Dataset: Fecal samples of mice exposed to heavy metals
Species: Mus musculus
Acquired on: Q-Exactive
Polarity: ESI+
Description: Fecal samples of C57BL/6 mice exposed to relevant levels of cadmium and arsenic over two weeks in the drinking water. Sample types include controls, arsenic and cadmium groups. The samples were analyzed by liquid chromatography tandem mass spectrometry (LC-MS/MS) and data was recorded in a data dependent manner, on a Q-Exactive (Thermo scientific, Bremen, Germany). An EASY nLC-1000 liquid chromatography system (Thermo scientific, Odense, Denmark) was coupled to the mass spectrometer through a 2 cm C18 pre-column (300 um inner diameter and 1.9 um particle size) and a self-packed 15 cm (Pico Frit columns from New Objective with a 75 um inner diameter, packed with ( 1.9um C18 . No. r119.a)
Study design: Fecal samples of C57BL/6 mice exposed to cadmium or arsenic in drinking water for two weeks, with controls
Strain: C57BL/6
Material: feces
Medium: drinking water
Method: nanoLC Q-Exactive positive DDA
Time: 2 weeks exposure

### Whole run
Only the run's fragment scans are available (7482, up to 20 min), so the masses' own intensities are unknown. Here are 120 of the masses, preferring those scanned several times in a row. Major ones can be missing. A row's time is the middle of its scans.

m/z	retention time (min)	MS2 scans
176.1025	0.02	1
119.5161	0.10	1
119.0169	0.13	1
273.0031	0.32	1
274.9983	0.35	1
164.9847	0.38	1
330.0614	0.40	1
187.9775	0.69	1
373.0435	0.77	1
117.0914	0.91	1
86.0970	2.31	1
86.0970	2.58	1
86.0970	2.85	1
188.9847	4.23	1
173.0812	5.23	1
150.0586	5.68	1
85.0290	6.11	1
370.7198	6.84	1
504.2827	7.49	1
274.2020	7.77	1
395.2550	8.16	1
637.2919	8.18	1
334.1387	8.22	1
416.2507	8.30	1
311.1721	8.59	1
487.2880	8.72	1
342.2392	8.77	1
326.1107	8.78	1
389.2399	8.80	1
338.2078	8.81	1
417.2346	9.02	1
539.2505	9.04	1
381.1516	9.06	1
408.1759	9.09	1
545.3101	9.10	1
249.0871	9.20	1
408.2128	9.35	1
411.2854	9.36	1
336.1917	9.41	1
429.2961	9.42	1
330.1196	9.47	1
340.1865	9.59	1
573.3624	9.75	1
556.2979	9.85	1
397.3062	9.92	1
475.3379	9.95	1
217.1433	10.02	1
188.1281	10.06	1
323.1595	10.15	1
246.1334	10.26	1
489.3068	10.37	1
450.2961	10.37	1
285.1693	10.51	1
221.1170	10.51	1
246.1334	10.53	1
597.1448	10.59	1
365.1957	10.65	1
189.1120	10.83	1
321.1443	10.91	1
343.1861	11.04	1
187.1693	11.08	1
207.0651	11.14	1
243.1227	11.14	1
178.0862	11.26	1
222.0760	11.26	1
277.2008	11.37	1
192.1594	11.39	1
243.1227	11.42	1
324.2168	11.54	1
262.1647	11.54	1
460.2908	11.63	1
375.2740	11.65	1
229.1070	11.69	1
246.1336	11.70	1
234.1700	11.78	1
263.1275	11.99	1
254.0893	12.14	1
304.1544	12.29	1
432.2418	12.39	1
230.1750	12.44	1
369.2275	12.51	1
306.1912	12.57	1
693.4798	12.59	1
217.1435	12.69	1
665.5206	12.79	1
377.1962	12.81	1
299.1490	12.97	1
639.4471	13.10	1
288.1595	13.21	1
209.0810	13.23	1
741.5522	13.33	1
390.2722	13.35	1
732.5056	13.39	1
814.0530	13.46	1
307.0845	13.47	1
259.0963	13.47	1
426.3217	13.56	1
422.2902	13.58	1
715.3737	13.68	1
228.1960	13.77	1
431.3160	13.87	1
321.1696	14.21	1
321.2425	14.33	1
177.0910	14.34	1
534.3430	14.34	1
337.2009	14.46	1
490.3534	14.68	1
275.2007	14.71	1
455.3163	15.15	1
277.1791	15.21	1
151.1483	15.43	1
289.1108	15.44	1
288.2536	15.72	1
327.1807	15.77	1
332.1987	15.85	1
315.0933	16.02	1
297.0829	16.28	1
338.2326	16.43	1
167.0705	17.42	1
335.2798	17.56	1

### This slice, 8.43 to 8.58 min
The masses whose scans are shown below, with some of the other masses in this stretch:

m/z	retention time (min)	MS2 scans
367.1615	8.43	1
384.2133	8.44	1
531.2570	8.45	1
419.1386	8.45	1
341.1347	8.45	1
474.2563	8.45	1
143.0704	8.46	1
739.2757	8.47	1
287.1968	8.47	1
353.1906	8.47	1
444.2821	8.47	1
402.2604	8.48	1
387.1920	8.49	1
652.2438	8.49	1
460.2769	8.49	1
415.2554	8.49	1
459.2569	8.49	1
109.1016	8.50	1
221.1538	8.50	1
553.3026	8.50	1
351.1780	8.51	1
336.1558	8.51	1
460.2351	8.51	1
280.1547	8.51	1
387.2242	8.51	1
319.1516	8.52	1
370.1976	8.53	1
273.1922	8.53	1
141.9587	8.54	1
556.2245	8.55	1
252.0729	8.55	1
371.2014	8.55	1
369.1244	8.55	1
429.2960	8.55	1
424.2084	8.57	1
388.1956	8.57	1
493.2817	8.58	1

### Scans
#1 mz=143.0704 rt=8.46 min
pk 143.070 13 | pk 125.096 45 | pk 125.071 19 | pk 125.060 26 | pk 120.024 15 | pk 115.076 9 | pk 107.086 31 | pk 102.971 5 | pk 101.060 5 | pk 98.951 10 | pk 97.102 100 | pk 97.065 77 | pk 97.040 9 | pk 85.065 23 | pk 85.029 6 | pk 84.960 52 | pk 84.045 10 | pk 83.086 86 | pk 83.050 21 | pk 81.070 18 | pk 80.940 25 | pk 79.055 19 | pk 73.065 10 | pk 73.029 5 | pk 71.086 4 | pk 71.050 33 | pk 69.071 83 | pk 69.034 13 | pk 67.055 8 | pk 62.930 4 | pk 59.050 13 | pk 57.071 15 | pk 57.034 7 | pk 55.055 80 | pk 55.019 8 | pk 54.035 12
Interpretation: Ion C7H11O3+, likely [M+H]+ of C7H10O3; structure open. (p = 0.76).
Peak assignments: 55.019 C3H3O+ (loss of C4H8O2); 55.055 C4H7+ (loss of C3H4O3); 57.034 C3H5O+ (loss of C4H6O2); 57.071 C4H9+ (loss of C3H2O3); 59.050 C3H7O+ (loss of C4H4O2); 67.055 C5H7+ (loss of C2H4O3); 69.034 C4H5O+ (loss of C3H6O2); 69.071 C5H9+ (loss of C2H2O3); 71.050 C4H7O+ (loss of C3H4O2); 71.086 C5H11+ (loss of C2O3); 73.029 C3H5O2+ (loss of C4H6O); 73.065 C4H9O+ (loss of C3H2O2); 79.055 C6H7+ (loss of CH2O2 + H2O); 81.070 C6H9+ (loss of CH2O3); 83.050 C5H7O+ (loss of C2H4O2); 85.029 C4H5O2+ (loss of C3H6O); 85.065 C5H9O+ (loss of C2H2O2); 97.065 C6H9O+ (loss of CH2O2); 101.060 C5H9O2+ (loss of C2H2O); 115.076 C6H11O2+ (loss of CO); 125.060 C7H9O2+ (loss of H2O); 143.070 C7H11O3+ (precursor)

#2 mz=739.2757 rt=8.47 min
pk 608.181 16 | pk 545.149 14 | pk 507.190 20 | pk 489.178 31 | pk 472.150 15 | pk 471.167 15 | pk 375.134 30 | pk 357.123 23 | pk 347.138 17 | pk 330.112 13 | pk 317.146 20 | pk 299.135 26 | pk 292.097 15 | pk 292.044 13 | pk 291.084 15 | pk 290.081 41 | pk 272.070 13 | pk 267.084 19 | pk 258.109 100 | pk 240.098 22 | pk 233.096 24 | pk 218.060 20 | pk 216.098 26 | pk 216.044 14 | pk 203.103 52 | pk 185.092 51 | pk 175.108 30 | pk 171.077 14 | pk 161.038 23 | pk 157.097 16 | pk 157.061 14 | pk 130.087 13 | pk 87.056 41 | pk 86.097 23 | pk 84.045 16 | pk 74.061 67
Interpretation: Ion C27H47N8O12S2+, likely [M+H]+ of C27H46N8O12S2; structure open. (p = 0.73).
Peak assignments: 74.061 C3H8NO+; 84.045 C4H6NO+; 86.097 C5H12N+; 87.056 C3H7N2O+; 130.087 C6H12NO2+; 157.061 C6H9N2O3+; 157.097 C7H13N2O2+; 161.038 C5H9N2O2S+; 171.077 C7H11N2O3+; 175.108 C7H15N2O3+; 185.092 C8H13N2O3+; 203.103 C8H15N2O4+; 216.098 C8H14N3O4+; 240.098 C10H14N3O4+; 258.109 C10H16N3O5+; 608.181 C21H34N7O10S2+ (loss of C6H13NO2)

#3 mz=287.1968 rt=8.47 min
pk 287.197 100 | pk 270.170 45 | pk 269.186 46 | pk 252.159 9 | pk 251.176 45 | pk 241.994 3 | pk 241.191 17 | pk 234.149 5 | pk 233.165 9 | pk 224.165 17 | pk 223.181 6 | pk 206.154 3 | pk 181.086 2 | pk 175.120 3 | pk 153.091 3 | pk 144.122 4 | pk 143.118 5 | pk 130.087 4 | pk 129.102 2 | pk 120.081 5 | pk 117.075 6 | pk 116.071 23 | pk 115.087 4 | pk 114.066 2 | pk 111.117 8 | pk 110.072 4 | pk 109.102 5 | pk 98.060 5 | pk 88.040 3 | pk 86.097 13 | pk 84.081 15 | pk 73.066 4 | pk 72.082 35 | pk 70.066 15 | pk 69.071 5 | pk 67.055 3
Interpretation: Tentatively the lipid FA 10:2;O3 amide of putrescine (C14H26N2O4, [M+H]+). (p = 0.74).
Peak assignments: 67.055 C5H7+; 69.071 C5H9+; 70.066 C4H8N+; 72.082 C4H10N+; 73.066 C4H9O+; 84.081 C5H10N+; 86.097 C5H12N+; 88.040 C3H6NO2+ (loss of C11H21NO2); 98.060 C5H8NO+ (loss of C9H19NO3); 109.102 C8H13+ (loss of C6H14N2O4); 111.117 C8H15+ (loss of C6H12N2O4); 115.087 C5H11N2O+ (loss of C9H16O3); 116.071 C5H10NO2+ (loss of C9H17NO2); 120.081 C8H10N+; 129.102 C6H13N2O+ (loss of C8H14O3); 130.087 C6H12NO2+ (loss of C8H15NO2); 143.118 C7H15N2O+ (loss of C7H12O3); 153.091 C9H13O2+ (loss of C5H14N2O2); 206.154 C13H20NO+; 223.181 C13H23N2O+ (loss of CH2O2 + H2O); 224.165 C13H22NO2+ (loss of CH5NO2); 233.165 C14H21N2O+ (loss of 3 H2O); 234.149 C14H20NO2+ (loss of 2 H2O + NH3); 241.191 C13H25N2O2+ (loss of CH2O2); 251.176 C14H23N2O2+ (loss of 2 H2O); 269.186 C14H25N2O3+ (loss of H2O); 270.170 C14H24NO4+ (loss of NH3); 287.197 C14H27N2O4+ (precursor)

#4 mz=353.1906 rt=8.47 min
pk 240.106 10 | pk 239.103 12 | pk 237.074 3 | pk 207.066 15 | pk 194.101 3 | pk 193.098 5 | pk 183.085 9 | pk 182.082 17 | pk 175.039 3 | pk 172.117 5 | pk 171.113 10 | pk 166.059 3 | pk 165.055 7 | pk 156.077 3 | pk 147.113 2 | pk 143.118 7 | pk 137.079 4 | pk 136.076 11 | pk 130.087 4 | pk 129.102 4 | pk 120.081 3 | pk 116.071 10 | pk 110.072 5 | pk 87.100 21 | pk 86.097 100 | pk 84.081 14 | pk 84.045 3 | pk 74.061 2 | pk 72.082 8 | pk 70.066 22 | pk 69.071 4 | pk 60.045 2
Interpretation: Low-mass fragments fit 116.071 C5H10NO2+, 86.097 C5H12N+, 84.081 C5H10N+, 72.082 C4H10N+, 70.066 C4H8N+. Possible markers: 86.097 (leucine or isoleucine immonium), 70.066 (proline immonium).

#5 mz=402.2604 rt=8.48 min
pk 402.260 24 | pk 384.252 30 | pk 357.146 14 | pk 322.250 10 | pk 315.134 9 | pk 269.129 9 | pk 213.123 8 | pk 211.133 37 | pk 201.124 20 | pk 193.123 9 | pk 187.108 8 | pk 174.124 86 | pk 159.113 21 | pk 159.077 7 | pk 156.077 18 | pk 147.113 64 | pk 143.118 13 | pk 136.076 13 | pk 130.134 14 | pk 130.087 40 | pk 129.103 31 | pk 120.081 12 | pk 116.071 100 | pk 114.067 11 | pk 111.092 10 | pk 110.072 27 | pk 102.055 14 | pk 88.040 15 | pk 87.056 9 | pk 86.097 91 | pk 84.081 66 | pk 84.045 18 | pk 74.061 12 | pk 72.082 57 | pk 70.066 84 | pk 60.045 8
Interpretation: Ion C19H36N3O6+, likely [M+H]+ of C19H35N3O6; structure open. (p = 0.84).
Peak assignments: 60.045 C2H6NO+; 70.066 C4H8N+; 72.082 C4H10N+; 74.061 C3H8NO+; 84.045 C4H6NO+; 84.081 C5H10N+; 86.097 C5H12N+; 87.056 C3H7N2O+; 88.040 C3H6NO2+; 102.055 C4H8NO2+; 110.072 C5H8N3+; 111.092 C6H11N2+; 114.067 C4H8N3O+; 116.071 C5H10NO2+; 120.081 C8H10N+; 129.103 C6H13N2O+; 130.087 C6H12NO2+; 130.134 C6H16N3+; 136.076 C8H10NO+; 143.118 C7H15N2O+; 147.113 C6H15N2O2+; 156.077 C6H10N3O2+; 159.077 C6H11N2O3+; 159.113 C7H15N2O2+; 174.124 C7H16N3O2+; 187.108 C8H15N2O3+; 193.123 C12H17O2+; 201.124 C9H17N2O3+; 211.133 C12H19O3+ (loss of C7H17N3O3); 213.123 C10H17N2O3+ (loss of C9H19NO3); 322.250 C18H32N3O2+ (loss of CH4O4); 384.252 C19H34N3O5+ (loss of H2O); 402.260 C19H36N3O6+ (precursor)

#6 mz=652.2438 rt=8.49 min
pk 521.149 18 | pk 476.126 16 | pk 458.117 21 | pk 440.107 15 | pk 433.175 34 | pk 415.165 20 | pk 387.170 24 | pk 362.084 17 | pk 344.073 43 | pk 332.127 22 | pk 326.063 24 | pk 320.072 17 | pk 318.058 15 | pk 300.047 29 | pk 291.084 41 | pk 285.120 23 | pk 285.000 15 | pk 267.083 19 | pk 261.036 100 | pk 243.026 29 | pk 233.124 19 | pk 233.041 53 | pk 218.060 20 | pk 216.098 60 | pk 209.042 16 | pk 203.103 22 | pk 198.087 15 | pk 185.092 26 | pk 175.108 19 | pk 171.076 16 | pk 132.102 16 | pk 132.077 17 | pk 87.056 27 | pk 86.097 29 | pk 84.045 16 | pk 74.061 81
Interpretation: Low-mass fragments fit 171.076 C7H11N2O3+, 87.056 C3H7N2O+, 86.097 C5H12N+, 84.045 C4H6NO+, 74.061 C3H8NO+. Possible markers: 86.097 (leucine or isoleucine immonium), 84.045 (glutamate or glutamine fragment).

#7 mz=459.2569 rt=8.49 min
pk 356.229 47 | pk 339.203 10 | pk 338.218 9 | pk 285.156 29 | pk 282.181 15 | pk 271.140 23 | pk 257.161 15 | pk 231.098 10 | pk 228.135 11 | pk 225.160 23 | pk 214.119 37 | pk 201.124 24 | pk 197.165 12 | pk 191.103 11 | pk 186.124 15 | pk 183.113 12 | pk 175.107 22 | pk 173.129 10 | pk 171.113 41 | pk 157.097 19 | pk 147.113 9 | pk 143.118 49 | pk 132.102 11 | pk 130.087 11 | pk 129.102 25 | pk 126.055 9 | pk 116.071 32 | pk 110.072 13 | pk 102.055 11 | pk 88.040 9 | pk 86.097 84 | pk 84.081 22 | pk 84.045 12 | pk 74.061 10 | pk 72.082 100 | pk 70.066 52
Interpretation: Candidate ion formulas, none certain: C19H35N6O7+ 0.09. Low-mass fragments fit 147.113 C6H15N2O2+, 116.071 C5H10NO2+, 102.055 C4H8NO2+, 88.040 C3H6NO2+, 86.097 C5H12N+, 84.081 C5H10N+, 84.045 C4H6NO+, 74.061 C3H8NO+, 72.082 C4H10N+, 70.066 C4H8N+. Possible markers: 86.097 (leucine or isoleucine immonium), 84.081 (lysine or pipecolate immonium), 70.066 (proline immonium).

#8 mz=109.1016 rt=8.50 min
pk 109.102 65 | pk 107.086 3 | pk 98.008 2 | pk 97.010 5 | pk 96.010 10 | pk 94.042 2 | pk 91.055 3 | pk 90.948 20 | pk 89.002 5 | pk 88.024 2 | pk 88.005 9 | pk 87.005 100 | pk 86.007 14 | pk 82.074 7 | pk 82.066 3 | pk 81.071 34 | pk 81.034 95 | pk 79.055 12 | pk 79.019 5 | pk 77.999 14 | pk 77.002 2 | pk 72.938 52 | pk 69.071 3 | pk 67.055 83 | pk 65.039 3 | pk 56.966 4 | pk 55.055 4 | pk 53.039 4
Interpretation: Composition C8H13+; not identified further. Possibly formed in the source. Some main peaks are unassigned, so the spectrum may be mixed.

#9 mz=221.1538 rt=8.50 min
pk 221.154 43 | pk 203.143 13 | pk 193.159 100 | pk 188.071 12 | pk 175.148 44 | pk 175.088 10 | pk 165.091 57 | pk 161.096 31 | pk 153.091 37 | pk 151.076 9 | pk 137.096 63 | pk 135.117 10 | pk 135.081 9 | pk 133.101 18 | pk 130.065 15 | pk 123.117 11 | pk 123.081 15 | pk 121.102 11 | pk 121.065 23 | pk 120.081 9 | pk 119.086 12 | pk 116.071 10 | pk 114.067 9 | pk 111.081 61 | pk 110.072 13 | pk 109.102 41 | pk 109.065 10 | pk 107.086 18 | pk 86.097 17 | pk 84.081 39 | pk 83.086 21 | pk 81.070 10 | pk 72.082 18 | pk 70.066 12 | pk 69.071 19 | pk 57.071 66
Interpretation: Possibly a dimer of the ion at 111.081. Neutral losses: CO to 193.159, CH2O2 to 175.148, C4H8 to 165.091, C5H8 to 153.091. Low-mass fragments fit 135.117 C10H15+, 133.101 C10H13+, 123.117 C9H15+, 121.102 C9H13+, 119.086 C9H11+, 109.102 C8H13+, 107.086 C8H11+, 86.097 C5H12N+, 84.081 C5H10N+, 83.086 C6H11+, 81.070 C6H9+, 72.082 C4H10N+, 70.066 C4H8N+, 69.071 C5H9+, 57.071 C4H9+. Possible markers: 86.097 (leucine or isoleucine immonium), 84.081 (lysine or pipecolate immonium).

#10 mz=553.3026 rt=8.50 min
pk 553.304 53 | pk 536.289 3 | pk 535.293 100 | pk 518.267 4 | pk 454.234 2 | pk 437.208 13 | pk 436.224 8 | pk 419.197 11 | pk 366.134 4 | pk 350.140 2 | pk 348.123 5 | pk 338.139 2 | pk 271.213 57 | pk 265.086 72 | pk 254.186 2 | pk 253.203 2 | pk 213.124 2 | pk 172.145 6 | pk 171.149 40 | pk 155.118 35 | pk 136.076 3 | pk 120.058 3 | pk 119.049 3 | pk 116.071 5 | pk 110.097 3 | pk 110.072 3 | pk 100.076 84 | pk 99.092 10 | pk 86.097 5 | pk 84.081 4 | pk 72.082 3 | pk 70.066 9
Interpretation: Candidate ion formulas, none certain: C30H41N4O6+ 0.37. Neutral losses: H2O to 535.293. Low-mass fragments fit 172.145 C8H18N3O+, 99.092 C5H11N2+, 70.066 C4H8N+.

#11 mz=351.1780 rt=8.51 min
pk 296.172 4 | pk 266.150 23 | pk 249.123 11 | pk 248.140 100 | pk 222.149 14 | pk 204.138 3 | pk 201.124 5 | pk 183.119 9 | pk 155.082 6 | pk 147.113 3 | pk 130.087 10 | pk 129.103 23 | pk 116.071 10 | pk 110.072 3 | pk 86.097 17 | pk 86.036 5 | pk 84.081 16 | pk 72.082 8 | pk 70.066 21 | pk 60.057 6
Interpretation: Low-mass fragments fit 116.071 C5H10NO2+, 86.097 C5H12N+, 84.081 C5H10N+, 72.082 C4H10N+, 70.066 C4H8N+. Possible markers: 86.097 (leucine or isoleucine immonium), 84.081 (lysine or pipecolate immonium), 70.066 (proline immonium).

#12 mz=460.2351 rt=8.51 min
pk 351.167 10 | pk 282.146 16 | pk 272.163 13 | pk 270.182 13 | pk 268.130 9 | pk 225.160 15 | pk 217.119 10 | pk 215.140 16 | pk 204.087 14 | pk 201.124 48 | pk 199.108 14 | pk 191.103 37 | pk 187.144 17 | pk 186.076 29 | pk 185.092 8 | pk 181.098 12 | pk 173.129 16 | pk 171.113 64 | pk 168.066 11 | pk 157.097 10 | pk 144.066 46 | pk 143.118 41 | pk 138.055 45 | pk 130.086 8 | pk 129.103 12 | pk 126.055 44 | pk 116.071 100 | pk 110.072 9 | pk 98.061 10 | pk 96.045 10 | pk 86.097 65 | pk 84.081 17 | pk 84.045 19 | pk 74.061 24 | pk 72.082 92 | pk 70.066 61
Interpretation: Low-mass fragments fit 144.066 C6H10NO3+, 116.071 C5H10NO2+, 98.061 C5H8NO+, 96.045 C5H6NO+, 86.097 C5H12N+, 84.081 C5H10N+, 84.045 C4H6NO+, 74.061 C3H8NO+, 72.082 C4H10N+, 70.066 C4H8N+. Possible markers: 86.097 (leucine or isoleucine immonium), 84.081 (lysine or pipecolate immonium), 84.045 (glutamate or glutamine fragment).

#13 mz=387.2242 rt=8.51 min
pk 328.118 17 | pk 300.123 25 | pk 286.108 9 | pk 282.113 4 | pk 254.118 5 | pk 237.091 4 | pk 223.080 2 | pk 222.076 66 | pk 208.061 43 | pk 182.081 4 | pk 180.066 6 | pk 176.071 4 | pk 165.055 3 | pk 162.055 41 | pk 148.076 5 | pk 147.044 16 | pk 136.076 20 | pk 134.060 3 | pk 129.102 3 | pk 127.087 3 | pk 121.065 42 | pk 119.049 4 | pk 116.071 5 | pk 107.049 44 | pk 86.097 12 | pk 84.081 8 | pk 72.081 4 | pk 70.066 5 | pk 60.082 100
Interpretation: Ion C17H31N4O6+, likely [M+H]+ of C17H30N4O6; structure open. A better scan would help confirm this. (p = 0.88).
Peak assignments: 60.082 C3H10N+; 70.066 C4H8N+; 84.081 C5H10N+; 86.097 C5H12N+; 107.049 C7H7O+; 116.071 C5H10NO2+; 121.065 C8H9O+; 136.076 C8H10NO+; 147.044 C9H7O2+; 148.076 C9H10NO+; 162.055 C9H8NO2+; 180.066 C9H10NO3+; 208.061 C10H10NO4+; 254.118 C16H16NO2+
Chance of each structure for C17H30N4O6 [M+H]+: CCC(C)C(N)C(=O)NC(CO)C(=O)NC(C)C(=O)N1CCCC1C(=O)O (in silico): 0.13; something else: 0.87

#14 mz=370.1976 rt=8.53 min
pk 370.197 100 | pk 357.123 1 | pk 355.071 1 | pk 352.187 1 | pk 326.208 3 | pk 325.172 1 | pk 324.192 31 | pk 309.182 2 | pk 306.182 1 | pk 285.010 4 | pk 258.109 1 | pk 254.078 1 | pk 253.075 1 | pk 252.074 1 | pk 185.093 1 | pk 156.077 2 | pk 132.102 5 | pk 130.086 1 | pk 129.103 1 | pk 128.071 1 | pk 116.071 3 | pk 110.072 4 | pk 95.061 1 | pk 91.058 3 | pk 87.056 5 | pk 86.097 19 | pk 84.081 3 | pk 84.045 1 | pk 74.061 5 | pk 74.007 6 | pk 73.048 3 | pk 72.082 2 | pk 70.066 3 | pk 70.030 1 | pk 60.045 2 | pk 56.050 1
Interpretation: Ion formula probably C17H28N3O6+. This ion alone may not settle the call. (p = 0.58).
Peak assignments: 60.045 C2H6NO+; 70.030 C3H4NO+; 70.066 C4H8N+; 72.082 C4H10N+; 74.061 C3H8NO+; 84.081 C5H10N+; 86.097 C5H12N+; 87.056 C3H7N2O+; 95.061 C5H7N2+; 110.072 C5H8N3+; 116.071 C5H10NO2+; 132.102 C6H14NO2+; 156.077 C6H10N3O2+; 309.182 C16H25N2O4+ (loss of CH3NO2); 324.192 C16H26N3O4+ (loss of CH2O2); 326.208 C16H28N3O4+ (loss of CO2); 370.197 C17H28N3O6+ (precursor)

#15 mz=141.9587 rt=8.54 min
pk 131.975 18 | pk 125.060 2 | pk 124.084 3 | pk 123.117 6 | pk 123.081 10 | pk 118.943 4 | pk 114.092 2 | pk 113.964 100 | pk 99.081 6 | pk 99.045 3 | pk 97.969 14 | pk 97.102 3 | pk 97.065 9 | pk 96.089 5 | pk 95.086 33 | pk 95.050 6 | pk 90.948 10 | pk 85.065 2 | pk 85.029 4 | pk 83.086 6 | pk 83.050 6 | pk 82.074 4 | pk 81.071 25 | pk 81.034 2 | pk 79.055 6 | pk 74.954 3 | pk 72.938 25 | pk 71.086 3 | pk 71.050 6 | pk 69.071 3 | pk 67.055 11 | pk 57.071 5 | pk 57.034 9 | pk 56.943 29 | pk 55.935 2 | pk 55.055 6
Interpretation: Reads as iron adduct ion (FeC3H4NO2+). (p = 0.97)

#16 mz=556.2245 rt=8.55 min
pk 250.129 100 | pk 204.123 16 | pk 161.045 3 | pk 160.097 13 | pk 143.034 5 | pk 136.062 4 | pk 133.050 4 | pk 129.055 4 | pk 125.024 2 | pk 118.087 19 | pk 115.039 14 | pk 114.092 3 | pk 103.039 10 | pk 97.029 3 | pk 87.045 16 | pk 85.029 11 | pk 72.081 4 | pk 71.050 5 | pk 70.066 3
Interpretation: Candidate ion formulas, none certain: C22H38NO15+ 0.83. Assuming C22H38NO15+: fragments: 250.129 C10H20NO6+, 204.123 C9H18NO4+, 160.097 C7H14NO3+, 143.034 C6H7O4+, 129.055 C6H9O3+, 115.039 C5H7O3+, 103.039 C4H7O3+, 87.045 C4H7O2+, 85.029 C4H5O2+, 71.050 C4H7O+.

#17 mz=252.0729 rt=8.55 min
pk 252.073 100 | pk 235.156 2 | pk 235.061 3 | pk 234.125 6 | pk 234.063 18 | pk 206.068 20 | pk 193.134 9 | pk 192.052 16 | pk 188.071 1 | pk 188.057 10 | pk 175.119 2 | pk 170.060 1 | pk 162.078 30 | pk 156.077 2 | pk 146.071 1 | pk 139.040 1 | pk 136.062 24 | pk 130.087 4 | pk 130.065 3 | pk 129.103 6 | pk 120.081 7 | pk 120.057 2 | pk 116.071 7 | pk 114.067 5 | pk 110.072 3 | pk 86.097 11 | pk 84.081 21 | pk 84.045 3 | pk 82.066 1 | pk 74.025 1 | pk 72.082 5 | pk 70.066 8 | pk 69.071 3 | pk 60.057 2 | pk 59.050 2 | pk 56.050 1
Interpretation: Tentatively 2-(9H-purin-6-ylamino)butanedioic acid, O=C(O)CC(Nc1ncnc2[nH]cnc12)C(=O)O (C9H9N5O4, [M+H]+). (p = 0.55).
Peak assignments: 56.050 C3H6N+ (loss of C6H4N4O4); 59.050 C3H7O+ (loss of C6H3N5O3); 74.025 C2H4NO2+ (loss of C7H6N4O2); 82.066 C5H8N+ (loss of C4H2N4O4); 84.045 C4H6NO+ (loss of C5H4N4O3); 110.072 C5H8N3+ (loss of C4H2N2O4); 136.062 C5H6N5+ (loss of C4H4O4); 156.077 C6H10N3O2+ (loss of C3N2O2); 162.078 C7H8N5+ (loss of C2H2O4); 188.057 C8H6N5O+ (loss of CH2O2 + H2O); 192.052 C7H6N5O2+ (loss of C2H4O2); 206.068 C8H8N5O2+ (loss of CH2O2); 234.063 C9H8N5O3+ (loss of H2O); 252.073 C9H10N5O4+ (precursor)
Chance of each structure for C9H9N5O4 [M+H]+: 2-(9H-purin-6-ylamino)butanedioic acid, O=C(O)CC(Nc1ncnc2[nH]cnc12)C(=O)O: 0.55; something else: 0.45

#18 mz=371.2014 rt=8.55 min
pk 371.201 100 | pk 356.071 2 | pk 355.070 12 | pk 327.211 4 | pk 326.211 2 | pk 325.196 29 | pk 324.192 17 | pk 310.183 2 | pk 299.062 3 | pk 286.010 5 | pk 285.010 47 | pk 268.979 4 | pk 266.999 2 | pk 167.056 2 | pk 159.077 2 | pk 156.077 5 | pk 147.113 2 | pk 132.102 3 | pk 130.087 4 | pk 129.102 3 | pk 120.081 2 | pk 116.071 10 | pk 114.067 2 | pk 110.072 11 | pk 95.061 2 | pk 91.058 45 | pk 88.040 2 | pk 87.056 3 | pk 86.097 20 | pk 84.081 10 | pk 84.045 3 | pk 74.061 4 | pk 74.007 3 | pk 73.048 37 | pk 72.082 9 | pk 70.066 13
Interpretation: Neutral losses: CH2O2 to 325.196. Low-mass fragments fit 156.077 C6H10N3O2+, 116.071 C5H10NO2+, 114.067 C4H8N3O+, 87.056 C3H7N2O+, 86.097 C5H12N+, 84.081 C5H10N+, 84.045 C4H6NO+, 74.061 C3H8NO+, 72.082 C4H10N+, 70.066 C4H8N+. Possible markers: 86.097 (leucine or isoleucine immonium), 84.081 (lysine or pipecolate immonium), 70.066 (proline immonium).

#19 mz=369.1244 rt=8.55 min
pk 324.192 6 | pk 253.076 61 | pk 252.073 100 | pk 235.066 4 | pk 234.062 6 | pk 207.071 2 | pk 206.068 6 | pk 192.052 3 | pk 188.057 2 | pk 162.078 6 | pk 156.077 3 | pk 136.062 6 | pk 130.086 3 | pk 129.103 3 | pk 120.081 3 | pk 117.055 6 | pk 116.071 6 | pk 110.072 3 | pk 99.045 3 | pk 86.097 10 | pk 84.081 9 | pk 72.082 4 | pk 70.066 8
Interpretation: Low-mass fragments fit 117.055 C5H9O3+, 116.071 C5H10NO2+, 86.097 C5H12N+, 84.081 C5H10N+, 70.066 C4H8N+.

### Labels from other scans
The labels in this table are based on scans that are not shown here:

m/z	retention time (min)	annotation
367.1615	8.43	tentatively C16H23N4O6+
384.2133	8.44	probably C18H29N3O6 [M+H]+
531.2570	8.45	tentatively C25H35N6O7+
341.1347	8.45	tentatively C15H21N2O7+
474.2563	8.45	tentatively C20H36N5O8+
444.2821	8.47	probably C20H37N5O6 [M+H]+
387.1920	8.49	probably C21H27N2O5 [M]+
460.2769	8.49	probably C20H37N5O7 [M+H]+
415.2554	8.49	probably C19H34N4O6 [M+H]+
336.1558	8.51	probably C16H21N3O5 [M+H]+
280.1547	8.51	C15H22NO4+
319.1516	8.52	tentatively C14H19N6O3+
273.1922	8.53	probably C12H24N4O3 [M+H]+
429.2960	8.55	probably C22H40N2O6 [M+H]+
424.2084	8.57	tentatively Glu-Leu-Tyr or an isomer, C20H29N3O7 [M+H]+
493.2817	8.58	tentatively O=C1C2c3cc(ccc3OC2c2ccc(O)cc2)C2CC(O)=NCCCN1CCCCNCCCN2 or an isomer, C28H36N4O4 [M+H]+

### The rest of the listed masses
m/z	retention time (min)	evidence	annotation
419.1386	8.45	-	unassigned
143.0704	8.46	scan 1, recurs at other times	probably C7H10O3 [M+H]+ (perhaps background, or a peak's tail)
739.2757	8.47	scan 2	probably C27H46N8O12S2 [M+H]+
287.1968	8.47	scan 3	tentatively FA 10:2;O3 amide of putrescine, C14H26N2O4 [M+H]+
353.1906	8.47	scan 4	unassigned
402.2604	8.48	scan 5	probably C19H35N3O6 [M+H]+
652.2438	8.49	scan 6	unassigned
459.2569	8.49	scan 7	unassigned
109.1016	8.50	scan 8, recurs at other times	probably C8H13+ (the spectrum may be mixed) (perhaps background, or a peak's tail)
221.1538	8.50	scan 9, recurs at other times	unassigned (perhaps background, or a peak's tail)
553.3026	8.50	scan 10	unassigned
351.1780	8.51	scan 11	unassigned
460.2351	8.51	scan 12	unassigned
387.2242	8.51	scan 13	probably C17H30N4O6 [M+H]+
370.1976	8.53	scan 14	tentatively C17H28N3O6+
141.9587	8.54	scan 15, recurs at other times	probably an iron adduct ion (perhaps background, or a peak's tail)
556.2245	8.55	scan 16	unassigned
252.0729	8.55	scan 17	tentatively 2-(9H-purin-6-ylamino)butanedioic acid, C9H9N5O4 [M+H]+
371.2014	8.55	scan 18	unassigned
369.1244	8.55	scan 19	unassigned
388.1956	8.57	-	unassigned